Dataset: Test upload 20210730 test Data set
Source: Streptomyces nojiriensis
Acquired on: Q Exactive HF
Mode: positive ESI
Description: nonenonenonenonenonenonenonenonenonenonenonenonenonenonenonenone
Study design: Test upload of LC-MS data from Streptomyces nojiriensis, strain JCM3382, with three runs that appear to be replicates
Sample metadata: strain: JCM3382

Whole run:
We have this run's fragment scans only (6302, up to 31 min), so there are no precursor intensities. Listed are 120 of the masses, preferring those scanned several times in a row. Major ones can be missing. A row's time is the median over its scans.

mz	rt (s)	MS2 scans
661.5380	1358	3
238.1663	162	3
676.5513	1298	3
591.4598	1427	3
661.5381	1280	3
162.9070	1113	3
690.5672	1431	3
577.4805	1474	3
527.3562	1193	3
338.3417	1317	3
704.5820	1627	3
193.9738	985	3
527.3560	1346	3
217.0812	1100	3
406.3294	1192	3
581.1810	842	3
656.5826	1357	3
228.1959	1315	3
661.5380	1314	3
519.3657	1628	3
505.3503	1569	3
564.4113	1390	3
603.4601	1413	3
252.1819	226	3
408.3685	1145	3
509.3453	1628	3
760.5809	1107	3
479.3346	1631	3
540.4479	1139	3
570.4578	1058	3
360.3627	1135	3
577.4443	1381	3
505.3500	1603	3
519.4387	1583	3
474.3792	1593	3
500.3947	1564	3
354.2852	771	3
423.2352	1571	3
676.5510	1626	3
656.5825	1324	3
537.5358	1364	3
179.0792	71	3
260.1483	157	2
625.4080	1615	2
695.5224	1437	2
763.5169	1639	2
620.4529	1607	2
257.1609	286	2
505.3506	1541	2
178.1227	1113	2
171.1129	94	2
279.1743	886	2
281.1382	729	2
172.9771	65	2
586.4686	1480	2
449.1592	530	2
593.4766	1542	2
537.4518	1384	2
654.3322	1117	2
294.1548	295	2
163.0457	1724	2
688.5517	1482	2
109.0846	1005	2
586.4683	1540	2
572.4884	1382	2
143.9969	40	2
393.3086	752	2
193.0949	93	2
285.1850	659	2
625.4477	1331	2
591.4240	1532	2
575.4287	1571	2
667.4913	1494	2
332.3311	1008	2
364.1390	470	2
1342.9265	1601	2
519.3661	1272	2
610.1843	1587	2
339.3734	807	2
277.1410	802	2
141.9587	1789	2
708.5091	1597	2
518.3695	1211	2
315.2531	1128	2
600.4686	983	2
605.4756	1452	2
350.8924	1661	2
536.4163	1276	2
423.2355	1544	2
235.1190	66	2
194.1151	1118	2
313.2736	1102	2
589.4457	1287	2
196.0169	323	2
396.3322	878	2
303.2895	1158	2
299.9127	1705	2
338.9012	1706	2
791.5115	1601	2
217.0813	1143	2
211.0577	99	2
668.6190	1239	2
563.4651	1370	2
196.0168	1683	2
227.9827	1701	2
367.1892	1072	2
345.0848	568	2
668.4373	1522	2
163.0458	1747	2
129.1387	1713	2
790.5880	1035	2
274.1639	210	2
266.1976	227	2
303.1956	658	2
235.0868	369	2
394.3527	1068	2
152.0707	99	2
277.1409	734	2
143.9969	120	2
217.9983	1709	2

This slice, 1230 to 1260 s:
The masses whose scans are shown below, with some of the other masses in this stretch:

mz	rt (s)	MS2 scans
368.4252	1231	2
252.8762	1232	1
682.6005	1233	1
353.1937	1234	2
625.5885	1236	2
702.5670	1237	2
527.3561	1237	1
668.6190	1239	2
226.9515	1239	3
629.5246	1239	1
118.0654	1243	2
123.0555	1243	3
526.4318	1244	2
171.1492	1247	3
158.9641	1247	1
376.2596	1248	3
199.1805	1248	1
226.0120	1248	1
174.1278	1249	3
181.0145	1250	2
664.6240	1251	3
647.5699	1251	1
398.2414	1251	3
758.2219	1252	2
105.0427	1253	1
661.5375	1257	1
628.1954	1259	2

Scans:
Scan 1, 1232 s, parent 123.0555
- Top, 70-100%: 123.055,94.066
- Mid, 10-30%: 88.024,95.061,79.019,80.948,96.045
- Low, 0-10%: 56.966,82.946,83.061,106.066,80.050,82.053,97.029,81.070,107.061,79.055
Tentative composition C6H7N2O+.

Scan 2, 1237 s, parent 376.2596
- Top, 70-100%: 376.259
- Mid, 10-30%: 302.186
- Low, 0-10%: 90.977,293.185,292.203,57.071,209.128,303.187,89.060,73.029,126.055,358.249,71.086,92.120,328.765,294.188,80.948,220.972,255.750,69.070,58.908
Tentative composition C21H34N3O3+.

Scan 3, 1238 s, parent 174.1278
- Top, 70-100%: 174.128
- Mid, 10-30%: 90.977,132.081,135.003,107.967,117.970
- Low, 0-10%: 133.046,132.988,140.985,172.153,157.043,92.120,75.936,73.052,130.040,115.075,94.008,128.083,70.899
Losses from the precursor: C3H6 to 132.081. Fragments with one fitting formula: 132.081 C9H10N+. No confident formula. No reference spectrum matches.

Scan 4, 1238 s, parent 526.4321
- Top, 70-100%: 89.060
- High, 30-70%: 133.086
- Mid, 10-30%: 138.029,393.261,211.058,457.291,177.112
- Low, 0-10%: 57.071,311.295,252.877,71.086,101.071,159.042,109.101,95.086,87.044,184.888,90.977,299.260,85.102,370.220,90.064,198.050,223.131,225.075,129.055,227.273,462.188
Tentative composition C27H60NO8+. The call may need more than this one scan.
Candidates for C27H56O8 [M+NH4]+, with the chance of each: CCCCCCCCCCCCCOCCOCCOCCOCCOCCOCCOCCO 11%; CC(C)CCCCCCCCCCOCCOCCOCCOCCOCCOCCOCCO 9%; other 80%
Annotated peaks: 57.071 = C4H9+; 71.086 = C5H11+; 85.102 = C6H13+; 87.044 = C4H7O2+; 95.086 = C7H11+; 109.101 = C8H13+

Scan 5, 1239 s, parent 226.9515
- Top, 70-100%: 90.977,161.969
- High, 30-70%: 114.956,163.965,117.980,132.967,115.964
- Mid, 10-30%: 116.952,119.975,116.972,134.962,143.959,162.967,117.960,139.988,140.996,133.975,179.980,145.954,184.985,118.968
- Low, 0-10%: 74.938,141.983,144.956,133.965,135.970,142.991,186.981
Reads as salt cluster ion.

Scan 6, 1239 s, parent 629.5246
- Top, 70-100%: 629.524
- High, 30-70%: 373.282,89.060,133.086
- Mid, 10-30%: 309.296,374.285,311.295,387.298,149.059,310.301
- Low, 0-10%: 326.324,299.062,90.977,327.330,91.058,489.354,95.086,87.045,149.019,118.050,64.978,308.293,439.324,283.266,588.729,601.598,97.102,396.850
Fragments with one fitting formula: 118.050 C4H8NO3+, 97.102 C7H13+, 95.086 C7H11+, 89.060 C4H9O2+, 87.045 C4H7O2+. Commonly read as 89.060 (polyethylene glycol unit), though other structures fit. No confident formula. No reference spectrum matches.

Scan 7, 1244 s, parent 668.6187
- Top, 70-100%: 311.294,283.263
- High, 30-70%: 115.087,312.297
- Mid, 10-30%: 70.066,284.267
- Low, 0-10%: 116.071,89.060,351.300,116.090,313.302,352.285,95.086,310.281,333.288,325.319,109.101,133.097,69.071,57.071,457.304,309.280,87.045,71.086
Ion formula C41H82NO5+; adduct and structure open.

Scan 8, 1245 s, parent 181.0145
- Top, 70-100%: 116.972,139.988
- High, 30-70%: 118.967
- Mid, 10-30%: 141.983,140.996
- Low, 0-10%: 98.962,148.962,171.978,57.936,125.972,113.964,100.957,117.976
Reads as inorganic or metal-containing ion.

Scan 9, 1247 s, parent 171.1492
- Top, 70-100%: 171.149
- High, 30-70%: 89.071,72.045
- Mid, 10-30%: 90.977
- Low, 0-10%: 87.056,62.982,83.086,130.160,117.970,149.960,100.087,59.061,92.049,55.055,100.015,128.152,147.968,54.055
Tentatively 3-Cyclohexyl-1,1-dimethylurea, CN(C)C(=O)NC1CCCCC1 (C9H18N2O, [M+H]+).
Candidates for C9H18N2O [M+H]+, with the chance of each: 3-Cyclohexyl-1,1-dimethylurea, CN(C)C(=O)NC1CCCCC1 61%; other 39%
Annotated peaks: 55.055 = C4H7+ (loss of C5H12N2O); 59.061 = C2H7N2+ (loss of C7H12O); 72.045 = C3H6NO+ (loss of C6H13N); 83.086 = C6H11+ (loss of C3H8N2O); 87.056 = C3H7N2O+ (loss of C6H12); 89.071 = C3H9N2O+ (loss of C6H10); 92.049 = C6H6N+; 171.149 = precursor

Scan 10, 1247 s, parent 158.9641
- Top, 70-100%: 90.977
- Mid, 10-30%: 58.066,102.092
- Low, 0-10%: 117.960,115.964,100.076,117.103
Reads as salt cluster ion.

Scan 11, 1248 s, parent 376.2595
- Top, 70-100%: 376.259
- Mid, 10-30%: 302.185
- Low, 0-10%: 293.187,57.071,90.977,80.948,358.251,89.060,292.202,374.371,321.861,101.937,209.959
Tentative composition C21H34N3O3+. A better scan would help confirm this.

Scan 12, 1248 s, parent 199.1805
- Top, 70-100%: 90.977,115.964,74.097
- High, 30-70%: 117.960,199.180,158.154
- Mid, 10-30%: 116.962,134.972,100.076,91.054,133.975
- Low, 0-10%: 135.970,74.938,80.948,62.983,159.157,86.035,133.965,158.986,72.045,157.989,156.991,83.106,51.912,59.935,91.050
Tentative composition C11H23N2O+. Much of the strong signal is not assigned to this ion.

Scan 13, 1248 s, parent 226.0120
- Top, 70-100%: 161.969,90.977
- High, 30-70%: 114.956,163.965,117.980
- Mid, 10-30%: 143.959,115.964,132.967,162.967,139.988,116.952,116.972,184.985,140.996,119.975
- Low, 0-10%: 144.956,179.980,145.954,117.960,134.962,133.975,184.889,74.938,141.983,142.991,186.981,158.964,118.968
Reads as inorganic or metal-containing ion.

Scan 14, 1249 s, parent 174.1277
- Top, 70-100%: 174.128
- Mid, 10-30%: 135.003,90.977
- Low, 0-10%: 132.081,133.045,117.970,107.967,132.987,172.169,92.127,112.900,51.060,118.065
Tentative composition C12H16N+. The call may need more than this one scan.

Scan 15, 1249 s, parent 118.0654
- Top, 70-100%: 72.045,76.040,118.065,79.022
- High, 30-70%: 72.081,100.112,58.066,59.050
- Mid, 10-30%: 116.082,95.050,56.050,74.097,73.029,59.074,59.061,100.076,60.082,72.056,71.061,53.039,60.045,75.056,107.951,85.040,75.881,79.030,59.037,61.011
Tentative composition C8H8N+. The call may need more than this one scan.

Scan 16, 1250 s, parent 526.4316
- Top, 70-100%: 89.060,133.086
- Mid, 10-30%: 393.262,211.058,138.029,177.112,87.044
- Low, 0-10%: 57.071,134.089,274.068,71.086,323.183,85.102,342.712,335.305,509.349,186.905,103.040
[M+NH4]+ of C27H56O8; a weak lead is CCCCCCCCCCCCCOCCOCCOCCOCCOCCOCCOCCO or something close to it. Likely class: Organooxygen compounds.
Candidates for C27H56O8 [M+NH4]+, with the chance of each: CCCCCCCCCCCCCOCCOCCOCCOCCOCCOCCOCCO 39%; CC(C)CCCCCCCCCCOCCOCCOCCOCCOCCOCCOCCO 4%; other 57%
Annotated peaks: 57.071 = C4H9+; 71.086 = C5H11+; 85.102 = C6H13+; 87.044 = C4H7O2+

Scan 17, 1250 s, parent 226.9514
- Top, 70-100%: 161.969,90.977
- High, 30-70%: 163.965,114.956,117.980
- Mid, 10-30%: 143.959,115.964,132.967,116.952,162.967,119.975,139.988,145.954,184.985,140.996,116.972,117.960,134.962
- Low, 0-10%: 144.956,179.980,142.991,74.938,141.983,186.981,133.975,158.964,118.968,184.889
Reads as salt cluster ion.

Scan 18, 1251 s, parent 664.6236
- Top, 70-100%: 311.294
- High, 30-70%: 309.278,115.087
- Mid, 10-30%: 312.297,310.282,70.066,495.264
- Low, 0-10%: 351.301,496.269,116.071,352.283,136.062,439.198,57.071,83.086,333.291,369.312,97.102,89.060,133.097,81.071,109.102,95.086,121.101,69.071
Ion C42H82NO4+, likely [M]+ of C42H82NO4; structure open.

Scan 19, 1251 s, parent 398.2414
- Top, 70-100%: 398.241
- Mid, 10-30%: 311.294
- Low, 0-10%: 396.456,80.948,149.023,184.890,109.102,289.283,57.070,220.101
Fragments with one fitting formula: 109.102 C8H13+, 57.070 C4H9+. No confident formula. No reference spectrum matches.

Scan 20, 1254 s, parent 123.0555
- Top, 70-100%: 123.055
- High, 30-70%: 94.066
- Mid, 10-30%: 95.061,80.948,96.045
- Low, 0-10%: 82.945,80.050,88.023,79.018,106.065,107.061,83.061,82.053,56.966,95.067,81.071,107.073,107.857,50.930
Tentative composition C6H7N2O+.

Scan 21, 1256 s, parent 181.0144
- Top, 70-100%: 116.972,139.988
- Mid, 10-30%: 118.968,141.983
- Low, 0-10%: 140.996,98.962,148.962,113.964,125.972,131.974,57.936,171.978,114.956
Reads as inorganic or metal-containing ion.

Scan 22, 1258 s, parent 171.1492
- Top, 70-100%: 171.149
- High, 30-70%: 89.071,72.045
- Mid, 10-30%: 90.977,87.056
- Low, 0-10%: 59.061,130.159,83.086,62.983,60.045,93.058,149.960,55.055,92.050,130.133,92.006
Tentatively 3-Cyclohexyl-1,1-dimethylurea, CN(C)C(=O)NC1CCCCC1 (C9H18N2O, [M+H]+).
Candidates for C9H18N2O [M+H]+, with the chance of each: 3-Cyclohexyl-1,1-dimethylurea, CN(C)C(=O)NC1CCCCC1 61%; other 39%
Annotated peaks: 55.055 = C4H7+ (loss of C5H12N2O); 59.061 = C2H7N2+ (loss of C7H12O); 60.045 = C2H6NO+ (loss of C7H13N); 72.045 = C3H6NO+ (loss of C6H13N); 83.086 = C6H11+ (loss of C3H8N2O); 87.056 = C3H7N2O+ (loss of C6H12); 89.071 = C3H9N2O+ (loss of C6H10); 92.050 = C6H6N+; 171.149 = precursor

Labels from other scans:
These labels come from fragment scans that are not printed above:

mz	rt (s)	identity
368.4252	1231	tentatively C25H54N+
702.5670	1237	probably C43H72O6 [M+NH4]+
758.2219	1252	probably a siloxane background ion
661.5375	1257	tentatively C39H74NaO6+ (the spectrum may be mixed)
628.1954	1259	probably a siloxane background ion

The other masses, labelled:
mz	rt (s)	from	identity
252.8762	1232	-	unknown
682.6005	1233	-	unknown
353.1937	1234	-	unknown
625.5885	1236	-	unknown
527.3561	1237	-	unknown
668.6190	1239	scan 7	probably C41H82NO5+
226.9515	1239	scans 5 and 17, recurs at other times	probably a salt cluster ion (perhaps background, or a peak's tail)
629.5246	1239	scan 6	unknown
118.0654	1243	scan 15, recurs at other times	tentatively C8H8N+ (perhaps background, or a peak's tail)
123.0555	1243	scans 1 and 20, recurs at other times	tentatively C6H7N2O+ (perhaps background, or a peak's tail)
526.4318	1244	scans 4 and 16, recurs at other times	tentatively CCCCCCCCCCCCCOCCOCCOCCOCCOCCOCCOCCO or an isomer, C27H56O8 [M+NH4]+, usually a lab contaminant (perhaps background, or a peak's tail)
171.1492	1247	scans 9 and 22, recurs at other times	tentatively 3-Cyclohexyl-1,1-dimethylurea, C9H18N2O [M+H]+ (perhaps background, or a peak's tail)
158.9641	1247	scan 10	probably a salt cluster ion
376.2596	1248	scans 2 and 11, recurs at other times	tentatively C21H34N3O3+ (perhaps background, or a peak's tail)
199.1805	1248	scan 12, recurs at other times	tentatively C11H23N2O+ (the spectrum may be mixed) (perhaps background, or a peak's tail)
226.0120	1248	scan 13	probably an inorganic or metal-containing ion
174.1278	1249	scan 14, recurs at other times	tentatively C12H16N+ (perhaps background, or a peak's tail)
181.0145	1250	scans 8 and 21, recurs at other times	probably an inorganic or metal-containing ion (perhaps background, or a peak's tail)
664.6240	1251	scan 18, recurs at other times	probably C42H82NO4 [M]+ (perhaps background, or a peak's tail)
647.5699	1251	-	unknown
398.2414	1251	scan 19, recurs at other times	unknown (perhaps background, or a peak's tail)
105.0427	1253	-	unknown